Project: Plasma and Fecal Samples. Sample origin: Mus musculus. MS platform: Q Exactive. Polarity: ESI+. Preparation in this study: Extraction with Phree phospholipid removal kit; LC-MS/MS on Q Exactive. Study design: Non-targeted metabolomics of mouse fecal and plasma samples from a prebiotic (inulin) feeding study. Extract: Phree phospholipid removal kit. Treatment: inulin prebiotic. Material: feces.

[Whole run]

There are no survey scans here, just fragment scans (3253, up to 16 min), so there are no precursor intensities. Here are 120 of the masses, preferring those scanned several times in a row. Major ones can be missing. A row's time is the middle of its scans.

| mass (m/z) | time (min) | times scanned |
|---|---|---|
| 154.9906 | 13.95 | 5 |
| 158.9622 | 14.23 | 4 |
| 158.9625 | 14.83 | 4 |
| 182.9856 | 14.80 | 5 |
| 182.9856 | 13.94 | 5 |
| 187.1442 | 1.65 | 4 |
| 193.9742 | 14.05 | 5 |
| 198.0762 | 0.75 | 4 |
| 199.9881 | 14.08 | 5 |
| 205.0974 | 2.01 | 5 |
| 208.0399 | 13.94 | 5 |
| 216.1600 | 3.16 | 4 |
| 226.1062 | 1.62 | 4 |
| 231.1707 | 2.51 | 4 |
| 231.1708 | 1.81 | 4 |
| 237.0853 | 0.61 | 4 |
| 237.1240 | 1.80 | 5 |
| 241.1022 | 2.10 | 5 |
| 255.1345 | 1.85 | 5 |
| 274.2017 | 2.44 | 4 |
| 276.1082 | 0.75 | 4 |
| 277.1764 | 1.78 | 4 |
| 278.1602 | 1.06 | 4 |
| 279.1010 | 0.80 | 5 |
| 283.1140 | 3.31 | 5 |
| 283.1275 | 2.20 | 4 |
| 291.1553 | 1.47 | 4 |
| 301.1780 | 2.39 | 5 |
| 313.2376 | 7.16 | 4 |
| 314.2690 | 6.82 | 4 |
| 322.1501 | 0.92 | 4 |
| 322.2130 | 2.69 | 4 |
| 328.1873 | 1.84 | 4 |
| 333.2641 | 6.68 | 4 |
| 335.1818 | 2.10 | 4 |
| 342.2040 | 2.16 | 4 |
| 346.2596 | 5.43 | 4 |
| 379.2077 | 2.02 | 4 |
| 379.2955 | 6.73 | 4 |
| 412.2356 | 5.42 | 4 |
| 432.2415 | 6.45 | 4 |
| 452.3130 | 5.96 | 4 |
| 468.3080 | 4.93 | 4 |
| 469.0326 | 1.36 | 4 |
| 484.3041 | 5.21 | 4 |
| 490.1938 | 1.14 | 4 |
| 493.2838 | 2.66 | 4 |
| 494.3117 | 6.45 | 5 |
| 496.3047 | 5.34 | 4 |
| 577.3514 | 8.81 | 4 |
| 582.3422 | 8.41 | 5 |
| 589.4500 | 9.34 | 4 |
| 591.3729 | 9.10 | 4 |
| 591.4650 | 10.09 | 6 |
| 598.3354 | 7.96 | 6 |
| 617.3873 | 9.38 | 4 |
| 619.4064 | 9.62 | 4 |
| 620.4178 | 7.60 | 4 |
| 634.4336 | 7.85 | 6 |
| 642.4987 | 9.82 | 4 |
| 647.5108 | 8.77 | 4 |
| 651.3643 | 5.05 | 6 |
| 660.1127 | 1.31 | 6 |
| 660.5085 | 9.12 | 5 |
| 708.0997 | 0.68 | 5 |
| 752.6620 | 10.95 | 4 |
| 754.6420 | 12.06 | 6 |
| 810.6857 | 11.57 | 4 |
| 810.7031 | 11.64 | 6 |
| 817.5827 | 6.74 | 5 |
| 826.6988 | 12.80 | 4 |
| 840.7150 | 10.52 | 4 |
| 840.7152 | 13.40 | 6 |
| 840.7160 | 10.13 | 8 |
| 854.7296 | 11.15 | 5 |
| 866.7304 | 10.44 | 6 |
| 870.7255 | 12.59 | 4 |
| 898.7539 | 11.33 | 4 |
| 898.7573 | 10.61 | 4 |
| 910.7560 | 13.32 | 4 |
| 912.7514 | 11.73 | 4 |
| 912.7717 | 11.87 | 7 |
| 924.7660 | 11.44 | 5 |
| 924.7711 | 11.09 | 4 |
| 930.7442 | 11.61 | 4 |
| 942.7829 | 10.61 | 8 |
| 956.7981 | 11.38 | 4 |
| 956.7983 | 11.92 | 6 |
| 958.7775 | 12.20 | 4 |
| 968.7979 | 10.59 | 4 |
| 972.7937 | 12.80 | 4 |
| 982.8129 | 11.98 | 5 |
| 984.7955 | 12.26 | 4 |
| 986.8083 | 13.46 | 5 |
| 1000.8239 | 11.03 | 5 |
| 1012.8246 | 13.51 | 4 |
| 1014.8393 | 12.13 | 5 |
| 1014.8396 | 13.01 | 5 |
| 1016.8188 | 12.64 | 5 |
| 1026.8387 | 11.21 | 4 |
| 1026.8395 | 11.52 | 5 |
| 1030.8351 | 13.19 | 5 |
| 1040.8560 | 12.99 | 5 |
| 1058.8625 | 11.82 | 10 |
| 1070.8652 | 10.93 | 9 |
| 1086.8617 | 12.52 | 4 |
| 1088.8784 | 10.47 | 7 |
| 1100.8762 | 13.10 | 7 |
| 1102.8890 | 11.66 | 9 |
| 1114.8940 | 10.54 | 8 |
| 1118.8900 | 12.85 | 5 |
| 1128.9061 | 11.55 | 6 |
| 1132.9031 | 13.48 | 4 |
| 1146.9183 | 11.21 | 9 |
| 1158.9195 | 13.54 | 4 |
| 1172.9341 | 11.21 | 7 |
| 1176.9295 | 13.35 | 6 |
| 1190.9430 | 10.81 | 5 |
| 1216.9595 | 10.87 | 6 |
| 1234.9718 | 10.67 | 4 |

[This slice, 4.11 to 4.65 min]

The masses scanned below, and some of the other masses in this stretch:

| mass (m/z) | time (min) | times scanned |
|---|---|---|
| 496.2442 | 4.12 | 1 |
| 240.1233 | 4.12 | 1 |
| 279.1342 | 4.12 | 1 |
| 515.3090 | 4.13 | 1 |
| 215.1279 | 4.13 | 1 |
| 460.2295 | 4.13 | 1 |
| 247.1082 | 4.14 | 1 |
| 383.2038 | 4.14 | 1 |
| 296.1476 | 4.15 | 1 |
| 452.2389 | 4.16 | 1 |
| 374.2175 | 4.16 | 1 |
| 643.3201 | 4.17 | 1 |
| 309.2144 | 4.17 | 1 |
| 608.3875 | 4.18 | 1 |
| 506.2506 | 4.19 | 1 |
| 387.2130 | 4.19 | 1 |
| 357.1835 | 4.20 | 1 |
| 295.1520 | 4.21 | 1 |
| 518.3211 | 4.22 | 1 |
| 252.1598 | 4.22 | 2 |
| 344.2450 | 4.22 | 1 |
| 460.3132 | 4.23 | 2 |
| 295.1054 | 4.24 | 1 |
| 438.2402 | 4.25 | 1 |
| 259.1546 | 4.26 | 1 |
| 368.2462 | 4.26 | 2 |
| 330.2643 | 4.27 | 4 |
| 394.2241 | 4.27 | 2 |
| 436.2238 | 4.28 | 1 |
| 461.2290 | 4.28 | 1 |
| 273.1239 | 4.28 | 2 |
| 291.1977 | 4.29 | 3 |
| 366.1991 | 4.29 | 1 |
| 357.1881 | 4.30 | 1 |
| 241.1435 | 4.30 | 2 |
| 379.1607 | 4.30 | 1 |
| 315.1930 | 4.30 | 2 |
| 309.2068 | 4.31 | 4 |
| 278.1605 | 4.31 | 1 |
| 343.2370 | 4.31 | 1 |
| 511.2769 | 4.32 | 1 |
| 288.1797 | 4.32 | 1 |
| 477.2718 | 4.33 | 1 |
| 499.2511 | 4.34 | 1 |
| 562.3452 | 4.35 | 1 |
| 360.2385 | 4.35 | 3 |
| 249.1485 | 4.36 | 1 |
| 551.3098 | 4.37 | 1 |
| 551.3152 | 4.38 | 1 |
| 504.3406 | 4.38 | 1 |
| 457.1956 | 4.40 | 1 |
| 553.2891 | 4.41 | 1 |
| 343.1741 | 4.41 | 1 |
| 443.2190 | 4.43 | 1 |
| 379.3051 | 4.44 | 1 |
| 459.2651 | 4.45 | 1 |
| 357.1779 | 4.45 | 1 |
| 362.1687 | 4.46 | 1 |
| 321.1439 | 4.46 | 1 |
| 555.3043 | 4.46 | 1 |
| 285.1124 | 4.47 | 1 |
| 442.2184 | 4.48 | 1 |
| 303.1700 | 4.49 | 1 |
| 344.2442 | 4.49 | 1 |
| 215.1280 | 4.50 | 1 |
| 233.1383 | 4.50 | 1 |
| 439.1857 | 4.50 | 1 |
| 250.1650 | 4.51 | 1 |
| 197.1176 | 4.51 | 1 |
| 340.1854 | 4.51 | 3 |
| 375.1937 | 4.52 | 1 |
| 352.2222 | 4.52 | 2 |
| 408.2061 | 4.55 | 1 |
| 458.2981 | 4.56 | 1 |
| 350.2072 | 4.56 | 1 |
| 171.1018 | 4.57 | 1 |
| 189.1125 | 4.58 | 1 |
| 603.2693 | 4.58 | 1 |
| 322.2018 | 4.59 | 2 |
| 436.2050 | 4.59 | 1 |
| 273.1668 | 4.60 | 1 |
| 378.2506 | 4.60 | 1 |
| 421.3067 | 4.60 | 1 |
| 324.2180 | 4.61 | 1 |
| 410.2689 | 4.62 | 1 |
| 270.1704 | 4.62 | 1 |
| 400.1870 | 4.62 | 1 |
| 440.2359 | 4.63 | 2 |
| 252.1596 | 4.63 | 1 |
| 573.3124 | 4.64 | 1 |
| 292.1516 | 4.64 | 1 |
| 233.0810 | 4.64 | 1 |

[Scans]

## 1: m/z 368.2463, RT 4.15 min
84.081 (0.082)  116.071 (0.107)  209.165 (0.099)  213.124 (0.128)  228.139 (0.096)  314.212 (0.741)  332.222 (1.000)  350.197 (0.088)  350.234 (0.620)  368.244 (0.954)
Low-mass fragments fit 116.071 C5H10NO2+, 84.081 C5H10N+.

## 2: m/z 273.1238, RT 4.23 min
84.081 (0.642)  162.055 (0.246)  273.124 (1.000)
Tentative composition C15H17N2O3+.
Peak formulas, by exact mass:
- 273.124 C15H17N2O3+ precursor
- 162.055 C9H8NO2+
- 84.081 C5H10N+

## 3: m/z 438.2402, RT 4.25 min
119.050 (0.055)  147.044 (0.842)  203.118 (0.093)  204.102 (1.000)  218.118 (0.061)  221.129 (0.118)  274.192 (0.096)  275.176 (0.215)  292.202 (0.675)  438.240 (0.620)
[M+H]+ of C25H31N3O4. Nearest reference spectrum Dicoumaroyl Spermidine, O=C(C=Cc1ccc(O)cc1)NCCCCNCCCNC(=O)C=Cc1ccc(O)cc1; the fit is partial, so an isomer is as likely. Class: Benzenoids > Benzene and substituted derivatives.
Peak formulas, by exact mass:
- 438.240 C25H32N3O4+ precursor
- 292.202 C16H26N3O2+
- 275.176 C16H23N2O2+
- 274.192 C16H24N3O+
- 221.129 C12H17N2O2+
- 204.102 C12H14NO2+
- 203.118 C12H15N2O+
- 147.044 C9H7O2+
- 119.050 C8H7O+

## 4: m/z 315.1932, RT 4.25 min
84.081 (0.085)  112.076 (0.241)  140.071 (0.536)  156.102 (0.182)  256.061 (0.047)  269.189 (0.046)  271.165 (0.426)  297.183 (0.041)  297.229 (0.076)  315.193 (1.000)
Likely formula C15H26N2O5 ([M+H]+, ion C15H27N2O5+).
Peak formulas, by exact mass:
- 315.193 C15H27N2O5+ precursor
- 297.183 C15H25N2O4+ loss of H2O
- 271.165 C13H23N2O4+ loss of C2H4O
- 156.102 C8H14NO2+
- 140.071 C7H10NO2+
- 112.076 C6H10NO+
- 84.081 C5H10N+

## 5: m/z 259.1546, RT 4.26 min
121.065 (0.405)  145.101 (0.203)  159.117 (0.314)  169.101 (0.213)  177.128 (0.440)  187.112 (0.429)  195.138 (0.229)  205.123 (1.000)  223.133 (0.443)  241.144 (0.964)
Likely formula C13H22O5 ([M+H]+, ion C13H23O5+).
Ranked candidates for C13H22O5 [M+H]+:
- 0.12 O=C(O)CCCCCCCCC(=O)CCC(=O)O (in silico)
- 0.04 7-oxotridecanedioic acid, O=C(O)CCCCCC(=O)CCCCCC(=O)O
- 0.84 none of these
Peak formulas, by exact mass:
- 241.144 C13H21O4+ loss of H2O
- 223.133 C13H19O3+ loss of 2 H2O
- 205.123 C13H17O2+ loss of 3 H2O
- 195.138 C12H19O2+ loss of CH2O2 + H2O
- 187.112 C13H15O+
- 177.128 C12H17O+
- 169.101 C13H13+
- 159.117 C12H15+
- 145.101 C11H13+
- 121.065 C8H9O+

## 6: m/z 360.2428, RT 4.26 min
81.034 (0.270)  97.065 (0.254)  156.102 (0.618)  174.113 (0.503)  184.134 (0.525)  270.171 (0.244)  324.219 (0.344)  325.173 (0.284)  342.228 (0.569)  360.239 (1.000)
Low-mass fragments fit 156.102 C8H14NO2+, 97.065 C6H9O+, 81.034 C5H5O+.

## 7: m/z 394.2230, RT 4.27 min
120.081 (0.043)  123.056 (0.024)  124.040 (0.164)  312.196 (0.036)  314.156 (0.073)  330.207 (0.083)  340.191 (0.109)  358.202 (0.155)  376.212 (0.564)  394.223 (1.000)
Tentative composition C21H32NO6+.
Peak formulas, by exact mass:
- 394.223 C21H32NO6+ precursor
- 376.212 C21H30NO5+ loss of H2O
- 358.202 C21H28NO4+ loss of 2 H2O
- 340.191 C21H26NO3+ loss of 3 H2O
- 330.207 C20H28NO3+ loss of CH2O2 + H2O
- 312.196 C20H26NO2+
- 124.040 C6H6NO2+
- 120.081 C8H10N+

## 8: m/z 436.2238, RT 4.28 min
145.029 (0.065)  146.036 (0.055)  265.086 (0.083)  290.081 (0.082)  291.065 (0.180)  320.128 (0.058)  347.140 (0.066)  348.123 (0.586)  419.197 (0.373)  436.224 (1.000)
Likely formula C25H29N3O4 ([M+H]+, ion C25H30N3O4+).
Ranked candidates for C25H29N3O4 [M+H]+:
- 0.28 Cadabicine, O=C1C=Cc2ccc(O)c(c2)Oc2ccc(cc2)C=CC(=O)NCCCNCCCCN1
- 0.08 O=C1C=Cc2ccc(cc2)Oc2cc(ccc2O)C=CC(=O)NCCCNCCCCN1 (in silico)
- 0.64 none of these
Peak formulas, by exact mass:
- 436.224 C25H30N3O4+ precursor
- 419.197 C25H27N2O4+ loss of NH3
- 348.123 C21H18NO4+ loss of C4H12N2
- 347.140 C21H19N2O3+ loss of C4H11NO
- 320.128 C20H18NO3+
- 291.065 C18H11O4+
- 290.081 C18H12NO3+
- 265.086 C17H13O3+
- 145.029 C9H5O2+

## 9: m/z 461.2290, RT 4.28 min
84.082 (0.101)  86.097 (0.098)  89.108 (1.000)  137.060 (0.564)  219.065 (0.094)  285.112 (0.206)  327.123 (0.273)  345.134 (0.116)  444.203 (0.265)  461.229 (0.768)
Tentative formulas, best first: C24H33N2O7+, score 0.86; C19H38N2NaO7S+, score 0.08. Under C24H33N2O7+: assigned ions: 444.203 C24H30NO7+, 345.134 C19H21O6+, 327.123 C19H19O5+, 285.112 C17H17O4+, 219.065 C12H11O4+, 137.060 C8H9O2+, 89.108 C4H13N2+, 86.097 C5H12N+, 84.082 C5H10N+. Mass differences fit NH3 to 444.203.

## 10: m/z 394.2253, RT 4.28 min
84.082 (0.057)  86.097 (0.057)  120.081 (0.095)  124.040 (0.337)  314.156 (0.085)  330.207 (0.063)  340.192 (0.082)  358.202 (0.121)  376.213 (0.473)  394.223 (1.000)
Tentative composition C21H32NO6+.
Peak formulas, by exact mass:
- 394.223 C21H32NO6+ precursor
- 376.213 C21H30NO5+ loss of H2O
- 358.202 C21H28NO4+ loss of 2 H2O
- 340.192 C21H26NO3+ loss of 3 H2O
- 330.207 C20H28NO3+ loss of CH2O2 + H2O
- 124.040 C6H6NO2+
- 120.081 C8H10N+
- 86.097 C5H12N+
- 84.082 C5H10N+

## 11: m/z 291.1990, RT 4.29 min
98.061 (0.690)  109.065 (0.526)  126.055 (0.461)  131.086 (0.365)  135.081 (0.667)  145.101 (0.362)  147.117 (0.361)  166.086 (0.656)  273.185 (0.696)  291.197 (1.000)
No annotation.

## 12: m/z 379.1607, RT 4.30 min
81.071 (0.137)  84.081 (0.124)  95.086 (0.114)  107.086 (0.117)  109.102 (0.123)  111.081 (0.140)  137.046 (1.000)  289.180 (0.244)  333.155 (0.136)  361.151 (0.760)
Tentative formulas, best first: C17H23N4O6+, score 0.37. Mass differences fit H2O to 361.151, CH2O2 to 333.155. Low-mass fragments fit 137.046 C5H5N4O+, 111.081 C7H11O+, 109.102 C8H13+, 107.086 C8H11+, 95.086 C7H11+, 84.081 C5H10N+, 81.071 C6H9+.

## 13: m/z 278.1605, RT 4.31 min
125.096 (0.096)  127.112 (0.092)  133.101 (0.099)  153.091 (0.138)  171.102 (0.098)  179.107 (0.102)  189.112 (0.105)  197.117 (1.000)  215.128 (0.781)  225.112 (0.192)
Likely formula C12H20O6 ([M+NH4]+, ion C12H24NO6+).
Ranked candidates for C12H20O6 [M+NH4]+:
- 0.14 O=C(O)CCCCCCCC(=O)CC(O)C(=O)O (in silico)
- 0.09 8-[(2S,4S)-2,4-dihydroxy-3-oxooxolan-2-yl]octanoic acid, O=C(O)CCCCCCCC1(O)OCC(O)C1=O
- 0.77 none of these
Peak formulas, by exact mass:
- 225.112 C12H17O4+ loss of 2 H2O + NH3
- 215.128 C11H19O4+ loss of CH5NO2
- 197.117 C11H17O3+
- 189.112 C9H17O4+ loss of C3H7NO2
- 179.107 C11H15O2+
- 171.102 C9H15O3+
- 153.091 C9H13O2+
- 133.101 C10H13+
- 127.112 C8H15O+
- 125.096 C8H13O+

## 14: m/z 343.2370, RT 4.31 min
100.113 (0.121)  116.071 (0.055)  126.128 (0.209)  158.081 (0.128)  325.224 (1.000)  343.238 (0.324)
Low-mass fragments fit 126.128 C8H16N+, 116.071 C5H10NO2+, 100.113 C6H14N+.

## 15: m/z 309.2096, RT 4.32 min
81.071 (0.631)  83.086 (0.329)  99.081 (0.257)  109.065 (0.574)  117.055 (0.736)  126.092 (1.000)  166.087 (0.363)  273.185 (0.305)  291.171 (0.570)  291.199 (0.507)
Mass differences fit H2O to 291.199. Low-mass fragments fit 109.065 C7H9O+, 99.081 C6H11O+, 83.086 C6H11+, 81.071 C6H9+.

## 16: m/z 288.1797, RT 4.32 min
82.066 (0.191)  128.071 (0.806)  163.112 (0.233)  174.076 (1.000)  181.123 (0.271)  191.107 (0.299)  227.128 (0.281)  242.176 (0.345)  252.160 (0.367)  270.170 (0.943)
The ion is C14H26NO5+.
Peak formulas, by exact mass:
- 270.170 C14H24NO4+ loss of H2O
- 252.160 C14H22NO3+ loss of 2 H2O
- 242.176 C13H24NO3+ loss of CH2O2
- 227.128 C12H19O4+ loss of C2H7NO
- 191.107 C12H15O2+
- 181.123 C11H17O2+
- 174.076 C7H12NO4+
- 163.112 C11H15O+
- 128.071 C6H10NO2+
- 82.066 C5H8N+

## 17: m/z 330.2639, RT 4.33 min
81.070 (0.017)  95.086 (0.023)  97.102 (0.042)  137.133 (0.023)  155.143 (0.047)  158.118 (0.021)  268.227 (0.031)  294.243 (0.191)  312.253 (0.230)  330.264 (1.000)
Likely formula C18H35NO4 ([M+H]+, ion C18H36NO4+).
Peak formulas, by exact mass:
- 330.264 C18H36NO4+ precursor
- 312.253 C18H34NO3+ loss of H2O
- 294.243 C18H32NO2+ loss of 2 H2O
- 268.227 C16H30NO2+ loss of C2H6O2
- 158.118 C8H16NO2+
- 155.143 C10H19O+
- 137.133 C10H17+
- 97.102 C7H13+
- 95.086 C7H11+
- 81.070 C6H9+

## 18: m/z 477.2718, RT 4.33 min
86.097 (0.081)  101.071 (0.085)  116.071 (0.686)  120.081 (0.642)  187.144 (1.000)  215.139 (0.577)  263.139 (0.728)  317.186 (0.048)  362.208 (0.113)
Likely formula C24H36N4O6 ([M+H]+, ion C24H37N4O6+). Class: Polypeptides.
Ranked candidates for C24H36N4O6 [M+H]+:
- 0.19 CCC(C)C(NC(=O)C(N)C(C)O)C(=O)NC(Cc1ccccc1)C(=O)N1CCCC1C(=O)O (in silico)
- 0.03 CC(C)CC(NC(=O)C(N)C(C)O)C(=O)NC(Cc1ccccc1)C(=O)N1CCCC1C(=O)O (in silico)
- 0.78 none of these
Peak formulas, by exact mass:
- 362.208 C19H28N3O4+
- 317.186 C18H25N2O3+
- 263.139 C14H19N2O3+
- 215.139 C10H19N2O3+
- 187.144 C9H19N2O2+
- 120.081 C8H10N+
- 116.071 C5H10NO2+
- 101.071 C4H9N2O+
- 86.097 C5H12N+

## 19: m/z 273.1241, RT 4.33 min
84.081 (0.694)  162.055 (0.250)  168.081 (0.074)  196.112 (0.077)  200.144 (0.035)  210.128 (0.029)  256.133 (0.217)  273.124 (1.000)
Likely formula C15H16N2O3 ([M+H]+, ion C15H17N2O3+). A better scan would help confirm this.
Ranked candidates for C15H16N2O3 [M+H]+:
- 0.11 N-(2-oxochromen-6-yl)piperidine-2-carboxamide, O=C(Nc1ccc2oc(=O)ccc2c1)C1CCCCN1
- 0.03 1-amino-N-(2-oxochromen-6-yl)cyclopentane-1-carboxamide, NC1(C(=O)Nc2ccc3oc(=O)ccc3c2)CCCC1
- 0.86 none of these
Peak formulas, by exact mass:
- 273.124 C15H17N2O3+ precursor
- 196.112 C14H14N+ loss of CH3NO3
- 168.081 C12H10N+
- 162.055 C9H8NO2+
- 84.081 C5H10N+

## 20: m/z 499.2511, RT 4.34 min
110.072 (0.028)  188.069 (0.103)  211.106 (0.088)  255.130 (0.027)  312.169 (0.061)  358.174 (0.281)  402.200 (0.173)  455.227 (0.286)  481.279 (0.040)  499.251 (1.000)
Likely formula C24H36N4O6 ([M+Na]+, ion C24H36N4NaO6+).
Ranked candidates for C24H36N4O6 [M+Na]+:
- 0.10 CCC(C)C(N)C(=O)NC(C(=O)NC(Cc1ccccc1)C(=O)N1CCCC1C(=O)O)C(C)O (in silico)
- 0.04 CCC(C)C(NC(=O)C(N)C(C)O)C(=O)NC(Cc1ccccc1)C(=O)N1CCCC1C(=O)O (in silico)
- 0.86 none of these
Peak formulas, by exact mass:
- 499.251 C24H36N4NaO6+ precursor
- 455.227 C22H32N4NaO5+ loss of C2H4O
- 402.200 C19H29N3NaO5+ loss of C5H7NO
- 358.174 C17H25N3NaO4+
- 312.169 C16H23N3NaO2+
- 255.130 C7H19N4O6+
- 211.106 C8H16N2NaO3+
- 188.069 C9H11NNaO2+
- 110.072 C5H8N3+

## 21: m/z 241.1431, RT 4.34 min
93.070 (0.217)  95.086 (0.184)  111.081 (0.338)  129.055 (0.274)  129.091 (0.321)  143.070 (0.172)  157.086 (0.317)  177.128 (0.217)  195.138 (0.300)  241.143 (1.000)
Appears at about the same time as scan 5, and together they fit one molecule, C13H22O5, as [M+H]+ there and [M+H-H2O]+ here. So this ion is probably C13H21O4+.
Peak formulas, by exact mass:
- 241.143 C13H21O4+ precursor
- 195.138 C12H19O2+ loss of CH2O2
- 177.128 C12H17O+ loss of CH2O2 + H2O
- 157.086 C8H13O3+ loss of C5H8O
- 143.070 C7H11O3+ loss of C6H10O
- 129.091 C7H13O2+
- 129.055 C6H9O3+
- 111.081 C7H11O+
- 95.086 C7H11+
- 93.070 C7H9+

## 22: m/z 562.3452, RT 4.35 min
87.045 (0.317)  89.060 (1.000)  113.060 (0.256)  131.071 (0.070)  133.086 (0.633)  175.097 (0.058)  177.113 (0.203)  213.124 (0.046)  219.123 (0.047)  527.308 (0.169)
Tentative composition C24H52NO13+.
Ranked candidates for C24H48O13 [M+NH4]+:
- 0.26 O=CCOCCOCCOCCOCCOCCOCCOCCOCCOCCOCCOCCO
- 0.04 COC(=O)CCOCCOCCOCCOCCOCCOCCOCCOCCOCCOCCO
- 0.70 none of these
Peak formulas, by exact mass:
- 527.308 C24H47O12+ loss of H2O + NH3
- 219.123 C10H19O5+
- 177.113 C8H17O4+
- 175.097 C8H15O4+
- 133.086 C6H13O3+
- 131.071 C6H11O3+
- 113.060 C6H9O2+
- 89.060 C4H9O2+
- 87.045 C4H7O2+

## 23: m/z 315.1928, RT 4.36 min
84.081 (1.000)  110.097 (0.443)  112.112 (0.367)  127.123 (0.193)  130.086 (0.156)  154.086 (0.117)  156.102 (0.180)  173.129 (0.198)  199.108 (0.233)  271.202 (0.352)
Tentative composition C15H27N2O5+. A better scan would help confirm this.
Peak formulas, by exact mass:
- 271.202 C14H27N2O3+ loss of CO2
- 199.108 C9H15N2O3+
- 173.129 C8H17N2O2+
- 156.102 C8H14NO2+
- 154.086 C8H12NO2+
- 130.086 C6H12NO2+
- 127.123 C7H15N2+
- 112.112 C7H14N+
- 110.097 C7H12N+
- 84.081 C5H10N+

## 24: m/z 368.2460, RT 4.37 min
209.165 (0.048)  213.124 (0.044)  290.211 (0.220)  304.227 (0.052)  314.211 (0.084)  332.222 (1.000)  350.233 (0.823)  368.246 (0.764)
Tentative composition C20H34NO5+.
Peak formulas, by exact mass:
- 368.246 C20H34NO5+ precursor
- 350.233 C20H32NO4+ loss of H2O
- 332.222 C20H30NO3+ loss of 2 H2O
- 314.211 C20H28NO2+ loss of 3 H2O
- 304.227 C19H30NO2+ loss of CH2O2 + H2O
- 290.211 C18H28NO2+ loss of C2H6O3

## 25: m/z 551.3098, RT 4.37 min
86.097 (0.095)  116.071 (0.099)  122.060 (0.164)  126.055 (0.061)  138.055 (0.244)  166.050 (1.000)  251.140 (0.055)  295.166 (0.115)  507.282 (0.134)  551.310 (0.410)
Low-mass fragments fit 138.055 C7H8NO2+, 126.055 C6H8NO2+, 122.060 C7H8NO+, 116.071 C5H10NO2+, 86.097 C5H12N+.

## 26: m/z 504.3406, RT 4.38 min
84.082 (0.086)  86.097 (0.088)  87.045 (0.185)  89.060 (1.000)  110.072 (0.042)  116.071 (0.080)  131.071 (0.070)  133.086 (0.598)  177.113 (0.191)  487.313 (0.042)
Likely formula C22H46O11 ([M+NH4]+, ion C22H50NO11+).
Ranked candidates for C22H46O11 [M+NH4]+:
- 0.12 CC(O)COC(C)COCCOCCOCCOCCOCCOCCOCCOCCO (in silico)
- 0.04 OCCOCCOCCOCCOCCCCOCCOCCOCCOCCOCCO
- 0.03 CC(CO)OCC(C)OCCOCCOCCOCCOCCOCCOCCOCCO (in silico)
- 0.81 none of these
Peak formulas, by exact mass:
- 487.313 C22H47O11+ loss of NH3
- 177.113 C8H17O4+
- 133.086 C6H13O3+
- 131.071 C6H11O3+
- 89.060 C4H9O2+
- 87.045 C4H7O2+

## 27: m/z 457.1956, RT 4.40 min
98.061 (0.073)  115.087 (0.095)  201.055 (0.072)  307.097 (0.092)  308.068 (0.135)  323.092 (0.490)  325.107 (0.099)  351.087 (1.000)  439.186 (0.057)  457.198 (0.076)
Tentative formulas, best first: C23H26N6NaO3+, score 0.14. Low-mass fragments fit 115.087 C5H11N2O+, 98.061 C5H8NO+.

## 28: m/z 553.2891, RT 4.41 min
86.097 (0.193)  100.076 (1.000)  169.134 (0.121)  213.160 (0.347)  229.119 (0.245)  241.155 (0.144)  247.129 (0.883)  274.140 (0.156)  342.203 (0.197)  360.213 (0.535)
Tentative composition C26H41N4O9+.
Peak formulas, by exact mass:
- 360.213 C16H30N3O6+
- 342.203 C16H28N3O5+
- 274.140 C11H20N3O5+
- 247.129 C10H19N2O5+
- 241.155 C12H21N2O3+
- 229.119 C10H17N2O4+
- 213.160 C11H21N2O2+
- 169.134 C9H17N2O+
- 100.076 C5H10NO+
- 86.097 C5H12N+

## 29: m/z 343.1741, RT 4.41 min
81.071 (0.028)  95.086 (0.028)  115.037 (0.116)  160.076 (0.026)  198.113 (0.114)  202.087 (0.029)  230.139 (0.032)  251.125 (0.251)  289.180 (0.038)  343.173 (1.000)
Low-mass fragments fit 95.086 C7H11+, 81.071 C6H9+.

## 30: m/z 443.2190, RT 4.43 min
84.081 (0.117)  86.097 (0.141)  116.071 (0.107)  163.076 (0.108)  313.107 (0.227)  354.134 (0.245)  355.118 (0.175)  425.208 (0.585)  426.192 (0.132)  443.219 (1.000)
Tentative formulas, best first: C24H31N2O6+, score 0.80; C19H36N2NaO6S+, score 0.09. Under C24H31N2O6+: assigned ions: 426.192 C24H28NO6+, 425.208 C24H29N2O5+, 355.118 C20H19O6+, 354.134 C20H20NO5+, 313.107 C18H17O5+, 163.076 C10H11O2+, 116.071 C5H10NO2+, 86.097 C5H12N+, 84.081 C5H10N+. Mass differences fit H2O to 425.208.

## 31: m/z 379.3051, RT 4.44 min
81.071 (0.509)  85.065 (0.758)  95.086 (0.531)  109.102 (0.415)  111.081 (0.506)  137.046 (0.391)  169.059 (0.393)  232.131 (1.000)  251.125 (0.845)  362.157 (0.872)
Low-mass fragments fit 137.046 C5H5N4O+, 111.081 C7H11O+, 109.102 C8H13+, 95.086 C7H11+, 85.065 C5H9O+, 81.071 C6H9+.

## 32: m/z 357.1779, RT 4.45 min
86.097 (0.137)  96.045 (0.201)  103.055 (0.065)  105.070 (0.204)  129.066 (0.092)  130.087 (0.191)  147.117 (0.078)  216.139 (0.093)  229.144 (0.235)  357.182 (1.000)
Tentative formulas, best first: C15H25N4O6+, score 0.09. Low-mass fragments fit 147.117 C11H15+, 130.087 C6H12NO2+, 129.066 C5H9N2O2+, 105.070 C8H9+, 103.055 C8H7+, 96.045 C5H6NO+, 86.097 C5H12N+. Possible markers: 86.097 (leucine or isoleucine immonium).

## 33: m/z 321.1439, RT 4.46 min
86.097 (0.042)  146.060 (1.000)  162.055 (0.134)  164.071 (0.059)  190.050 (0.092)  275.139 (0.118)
Likely formula C16H20N2O5 ([M+H]+, ion C16H21N2O5+). Class: Carboxylic acids and derivatives.
Peak formulas, by exact mass:
- 275.139 C15H19N2O3+ loss of CH2O2
- 190.050 C10H8NO3+
- 164.071 C9H10NO2+
- 162.055 C9H8NO2+
- 146.060 C9H8NO+
- 86.097 C5H12N+

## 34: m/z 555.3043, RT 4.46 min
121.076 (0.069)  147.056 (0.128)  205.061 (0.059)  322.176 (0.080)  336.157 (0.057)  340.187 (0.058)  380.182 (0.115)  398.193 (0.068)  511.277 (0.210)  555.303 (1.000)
Tentative formulas, best first: C26H43N4O9+, score 0.15. Low-mass fragments fit 121.076 C7H9N2+.

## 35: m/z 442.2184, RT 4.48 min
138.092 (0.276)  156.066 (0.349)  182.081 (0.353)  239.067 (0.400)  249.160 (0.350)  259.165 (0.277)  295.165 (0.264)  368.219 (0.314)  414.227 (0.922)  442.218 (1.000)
Mass differences fit C2H2O3 to 368.219.

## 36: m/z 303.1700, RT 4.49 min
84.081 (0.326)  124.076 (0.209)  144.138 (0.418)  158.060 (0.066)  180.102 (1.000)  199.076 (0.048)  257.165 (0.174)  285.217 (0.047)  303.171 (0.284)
Likely formula C17H22N2O3 ([M+H]+, ion C17H23N2O3+). A better scan would help confirm this.
Peak formulas, by exact mass:
- 303.171 C17H23N2O3+ precursor
- 257.165 C16H21N2O+ loss of CH2O2
- 199.076 C13H11O2+
- 180.102 C10H14NO2+
- 158.060 C10H8NO+
- 144.138 C8H18NO+
- 124.076 C7H10NO+
- 84.081 C5H10N+

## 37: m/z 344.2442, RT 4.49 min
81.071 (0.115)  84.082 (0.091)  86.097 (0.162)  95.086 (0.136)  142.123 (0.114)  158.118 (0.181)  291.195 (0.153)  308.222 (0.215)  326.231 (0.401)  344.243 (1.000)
Tentative composition C18H34NO5+.
Peak formulas, by exact mass:
- 344.243 C18H34NO5+ precursor
- 308.222 C18H30NO3+ loss of 2 H2O
- 158.118 C8H16NO2+
- 142.123 C8H16NO+
- 95.086 C7H11+
- 86.097 C5H12N+
- 84.082 C5H10N+
- 81.071 C6H9+

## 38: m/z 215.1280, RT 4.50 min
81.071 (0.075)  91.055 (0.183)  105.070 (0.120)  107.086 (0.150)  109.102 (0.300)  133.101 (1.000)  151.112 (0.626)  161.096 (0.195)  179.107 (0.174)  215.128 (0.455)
Tentative: 2-Undecenedioic acid (C11H18O4, [M+H]+), C(CCCCC=CC(=O)O)CCC(=O)O, or a close isomer. Shorthand FA 11:2;O2.
Peak formulas, by exact mass:
- 215.128 C11H19O4+ precursor
- 151.112 C10H15O+ loss of CH2O2 + H2O
- 133.101 C10H13+
- 109.102 C8H13+
- 107.086 C8H11+
- 105.070 C8H9+
- 91.055 C7H7+
- 81.071 C6H9+

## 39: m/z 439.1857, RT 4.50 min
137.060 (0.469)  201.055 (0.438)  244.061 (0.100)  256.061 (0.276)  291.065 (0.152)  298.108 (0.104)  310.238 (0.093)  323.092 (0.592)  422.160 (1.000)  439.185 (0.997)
The ion is C24H27N2O6+.
Peak formulas, by exact mass:
- 439.185 C24H27N2O6+ precursor
- 422.160 C24H24NO6+ loss of NH3
- 323.092 C19H15O5+
- 298.108 C17H16NO4+
- 291.065 C18H11O4+
- 256.061 C14H10NO4+
- 244.061 C13H10NO4+
- 201.055 C12H9O3+
- 137.060 C8H9O2+

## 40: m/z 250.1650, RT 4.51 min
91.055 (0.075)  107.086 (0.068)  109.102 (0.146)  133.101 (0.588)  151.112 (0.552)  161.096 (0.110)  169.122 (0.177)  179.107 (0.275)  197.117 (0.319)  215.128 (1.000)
Likely formula C11H20O5 ([M+NH4]+, ion C11H24NO5+).
Ranked candidates for C11H20O5 [M+NH4]+:
- 0.15 3-hydroxyundecanedioic acid, O=C(O)CCCCCCCC(O)CC(=O)O
- 0.85 none of these
Peak formulas, by exact mass:
- 215.128 C11H19O4+ loss of H2O + NH3
- 197.117 C11H17O3+ loss of 2 H2O + NH3
- 179.107 C11H15O2+
- 169.122 C10H17O2+
- 161.096 C11H13O+
- 151.112 C10H15O+
- 133.101 C10H13+
- 109.102 C8H13+
- 107.086 C8H11+
- 91.055 C7H7+

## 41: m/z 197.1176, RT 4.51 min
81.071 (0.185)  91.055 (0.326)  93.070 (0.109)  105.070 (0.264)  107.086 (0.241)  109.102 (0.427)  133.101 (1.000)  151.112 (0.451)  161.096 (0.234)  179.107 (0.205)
Appears at about the same time as scan 38, and the two masses fit one molecule, C11H18O4, as [M+H]+ there and [M+H-H2O]+ here. That would make the ion C11H17O3+.
Peak formulas, by exact mass:
- 179.107 C11H15O2+ loss of H2O
- 161.096 C11H13O+ loss of 2 H2O
- 151.112 C10H15O+ loss of CH2O2
- 133.101 C10H13+ loss of CH2O2 + H2O
- 109.102 C8H13+ loss of C3H4O3
- 107.086 C8H11+ loss of C3H6O3
- 105.070 C8H9+ loss of C3H8O3
- 93.070 C7H9+
- 91.055 C7H7+
- 81.071 C6H9+

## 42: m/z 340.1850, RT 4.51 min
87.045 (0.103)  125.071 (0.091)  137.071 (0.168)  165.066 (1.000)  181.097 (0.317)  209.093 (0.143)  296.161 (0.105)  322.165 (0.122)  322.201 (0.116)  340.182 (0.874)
Low-mass fragments fit 137.071 C7H9N2O+, 125.071 C6H9N2O+, 87.045 C4H7O2+.

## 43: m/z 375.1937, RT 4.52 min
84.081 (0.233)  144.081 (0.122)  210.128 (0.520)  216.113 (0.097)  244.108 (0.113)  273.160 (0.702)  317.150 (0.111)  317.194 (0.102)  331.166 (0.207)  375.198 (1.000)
Low-mass fragments fit 144.081 C10H10N+, 84.081 C5H10N+. Possible markers: 84.081 (lysine or pipecolate immonium).

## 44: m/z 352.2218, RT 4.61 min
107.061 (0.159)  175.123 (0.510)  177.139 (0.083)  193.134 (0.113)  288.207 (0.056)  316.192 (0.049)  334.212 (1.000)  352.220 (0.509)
Tentative formulas, best first: C18H30N3O4+, score 0.78. If right, neutral C18H29N3O4, [M+H]+. Under C18H30N3O4+: assigned ions: 334.212 C18H28N3O3+, 288.207 C17H26N3O+, 193.134 C11H17N2O+, 177.139 C11H17N2+, 175.123 C11H15N2+, 107.061 C6H7N2+. Mass differences fit H2O to 334.212.

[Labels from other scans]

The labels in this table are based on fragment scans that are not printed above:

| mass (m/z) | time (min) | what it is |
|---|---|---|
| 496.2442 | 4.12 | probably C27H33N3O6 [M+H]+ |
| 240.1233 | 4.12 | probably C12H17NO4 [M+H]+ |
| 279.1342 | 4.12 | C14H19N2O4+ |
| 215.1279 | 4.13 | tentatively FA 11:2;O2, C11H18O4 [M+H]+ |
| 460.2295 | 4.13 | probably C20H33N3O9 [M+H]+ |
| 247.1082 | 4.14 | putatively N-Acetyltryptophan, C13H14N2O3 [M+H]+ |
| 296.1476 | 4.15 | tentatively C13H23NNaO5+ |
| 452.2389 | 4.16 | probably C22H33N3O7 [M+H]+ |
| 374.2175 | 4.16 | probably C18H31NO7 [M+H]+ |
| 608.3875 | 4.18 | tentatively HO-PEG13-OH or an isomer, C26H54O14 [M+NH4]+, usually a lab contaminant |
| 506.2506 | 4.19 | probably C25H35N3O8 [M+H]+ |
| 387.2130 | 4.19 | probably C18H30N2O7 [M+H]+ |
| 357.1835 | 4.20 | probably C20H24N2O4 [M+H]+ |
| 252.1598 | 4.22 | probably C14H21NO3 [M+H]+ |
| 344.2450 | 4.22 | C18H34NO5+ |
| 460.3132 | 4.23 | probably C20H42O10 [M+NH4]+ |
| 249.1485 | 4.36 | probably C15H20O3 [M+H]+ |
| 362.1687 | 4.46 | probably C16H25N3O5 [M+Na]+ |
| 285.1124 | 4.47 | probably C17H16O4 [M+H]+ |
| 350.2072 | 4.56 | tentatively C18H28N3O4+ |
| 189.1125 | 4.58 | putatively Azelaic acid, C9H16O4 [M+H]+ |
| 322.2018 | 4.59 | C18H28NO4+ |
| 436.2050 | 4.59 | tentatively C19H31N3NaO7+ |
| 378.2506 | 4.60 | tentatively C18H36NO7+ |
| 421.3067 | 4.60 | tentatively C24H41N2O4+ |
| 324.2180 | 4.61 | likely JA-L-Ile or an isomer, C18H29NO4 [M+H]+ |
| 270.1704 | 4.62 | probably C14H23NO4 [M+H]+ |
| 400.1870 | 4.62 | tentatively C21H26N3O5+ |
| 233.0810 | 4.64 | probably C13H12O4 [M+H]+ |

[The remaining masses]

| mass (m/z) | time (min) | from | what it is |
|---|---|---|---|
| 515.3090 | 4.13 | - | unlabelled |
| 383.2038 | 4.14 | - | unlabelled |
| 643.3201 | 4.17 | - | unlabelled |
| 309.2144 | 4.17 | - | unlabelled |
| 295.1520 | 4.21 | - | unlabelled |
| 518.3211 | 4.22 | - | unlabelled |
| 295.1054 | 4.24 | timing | probably [M+Na]+ of the molecule that gives 273.1239 (C15H16N2O3) |
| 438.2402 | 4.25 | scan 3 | tentatively Dicoumaroyl Spermidine or an isomer, C25H31N3O4 [M+H]+ |
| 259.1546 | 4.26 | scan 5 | probably C13H22O5 [M+H]+ |
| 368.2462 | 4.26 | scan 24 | tentatively C20H34NO5+ |
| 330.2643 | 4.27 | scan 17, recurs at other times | probably C18H35NO4 [M+H]+ (perhaps background, or a peak's tail) |
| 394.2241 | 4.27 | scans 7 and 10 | tentatively C21H32NO6+ |
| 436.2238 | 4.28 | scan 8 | probably C25H29N3O4 [M+H]+ |
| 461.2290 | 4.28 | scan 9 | unlabelled |
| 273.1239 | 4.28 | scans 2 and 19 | probably C15H16N2O3 [M+H]+ |
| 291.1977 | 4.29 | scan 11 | unlabelled |
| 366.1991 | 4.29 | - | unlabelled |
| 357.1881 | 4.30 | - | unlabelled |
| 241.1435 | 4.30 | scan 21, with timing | probably [M+H-H2O]+ of the molecule that gives 259.1546 (C13H22O5) |
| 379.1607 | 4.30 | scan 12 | unlabelled |
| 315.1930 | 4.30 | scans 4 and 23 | probably C15H26N2O5 [M+H]+ |
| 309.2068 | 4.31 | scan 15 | unlabelled |
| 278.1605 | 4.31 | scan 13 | probably C12H20O6 [M+NH4]+ |
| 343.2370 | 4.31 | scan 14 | unlabelled |
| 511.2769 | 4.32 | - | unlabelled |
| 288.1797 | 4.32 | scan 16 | C14H26NO5+ |
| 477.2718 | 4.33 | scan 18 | probably C24H36N4O6 [M+H]+ |
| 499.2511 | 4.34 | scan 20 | probably C24H36N4O6 [M+Na]+ |
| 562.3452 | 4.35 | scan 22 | tentatively C24H52NO13+ |
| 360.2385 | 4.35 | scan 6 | unlabelled |
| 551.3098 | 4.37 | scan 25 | unlabelled |
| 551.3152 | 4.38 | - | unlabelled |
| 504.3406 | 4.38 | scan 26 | probably C22H46O11 [M+NH4]+ |
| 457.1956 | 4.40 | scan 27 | unlabelled |
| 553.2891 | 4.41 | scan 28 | tentatively C26H41N4O9+ |
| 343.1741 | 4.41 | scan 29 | unlabelled |
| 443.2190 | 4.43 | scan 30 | unlabelled |
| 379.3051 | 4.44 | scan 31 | unlabelled |
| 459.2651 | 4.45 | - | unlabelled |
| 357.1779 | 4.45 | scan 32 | unlabelled |
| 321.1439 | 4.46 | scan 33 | probably C16H20N2O5 [M+H]+ |
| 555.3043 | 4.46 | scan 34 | unlabelled |
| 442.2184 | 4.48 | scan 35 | unlabelled |
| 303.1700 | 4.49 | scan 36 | probably C17H22N2O3 [M+H]+ |
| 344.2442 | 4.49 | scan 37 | tentatively C18H34NO5+ |
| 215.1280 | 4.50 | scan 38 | tentatively 2-Undecenedioic acid or an isomer, C11H18O4 [M+H]+ |
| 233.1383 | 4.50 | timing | probably [M+H]+ of the molecule that gives 250.1650 (C11H20O5) |
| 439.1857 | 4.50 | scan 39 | C24H27N2O6+ |
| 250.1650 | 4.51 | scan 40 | probably C11H20O5 [M+NH4]+ |
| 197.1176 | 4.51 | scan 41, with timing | probably [M+H-H2O]+ of the molecule that gives 215.1280 (tentatively 2-Undecenedioic acid or an isomer) |
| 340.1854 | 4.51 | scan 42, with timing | probably [M+H]+ of the molecule that gives 362.1687 (C16H25N3O5) |
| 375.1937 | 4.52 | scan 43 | unlabelled |
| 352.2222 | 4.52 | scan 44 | unlabelled |
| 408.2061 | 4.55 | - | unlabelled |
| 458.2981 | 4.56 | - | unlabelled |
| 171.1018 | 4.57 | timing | probably [M+H-H2O]+ of the molecule that gives 189.1125 (putatively Azelaic acid) |
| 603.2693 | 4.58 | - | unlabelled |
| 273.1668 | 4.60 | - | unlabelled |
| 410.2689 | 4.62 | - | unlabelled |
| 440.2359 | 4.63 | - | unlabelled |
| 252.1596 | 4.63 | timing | probably [M+H-H2O]+ of the molecule that gives 270.1704 (C14H23NO4) |
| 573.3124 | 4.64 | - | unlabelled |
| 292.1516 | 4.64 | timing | probably [M+Na]+ of the molecule that gives 270.1704 (C14H23NO4) |

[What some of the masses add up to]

- At 4.26 min, 2 masses probably come from one molecule, C13H22O5: 259.1546 [M+H]+ and 241.1435 [M+H-H2O]+.
- At 4.28 min, 2 masses probably come from one molecule, C15H16N2O3: 273.1239 [M+H]+ and 295.1054 [M+Na]+.
- At 4.46 min, 2 masses probably come from one molecule, C16H25N3O5: 362.1687 [M+Na]+ and 340.1854 [M+H]+.
- At 4.50 min, 2 masses probably come from one molecule, tentatively 2-Undecenedioic acid or an isomer (C11H18O4): 215.1280 [M+H]+ and 197.1176 [M+H-H2O]+.
- At 4.51 min, 2 masses probably come from one molecule, C11H20O5: 250.1650 [M+NH4]+ and 233.1383 [M+H]+.
- At 4.58 min, 2 masses probably come from one molecule, putatively Azelaic acid (C9H16O4): 189.1125 [M+H]+ and 171.1018 [M+H-H2O]+.
- At 4.62 min, 3 masses probably come from one molecule, C14H23NO4: 270.1704 [M+H]+, 292.1516 [M+Na]+ and 252.1596 [M+H-H2O]+.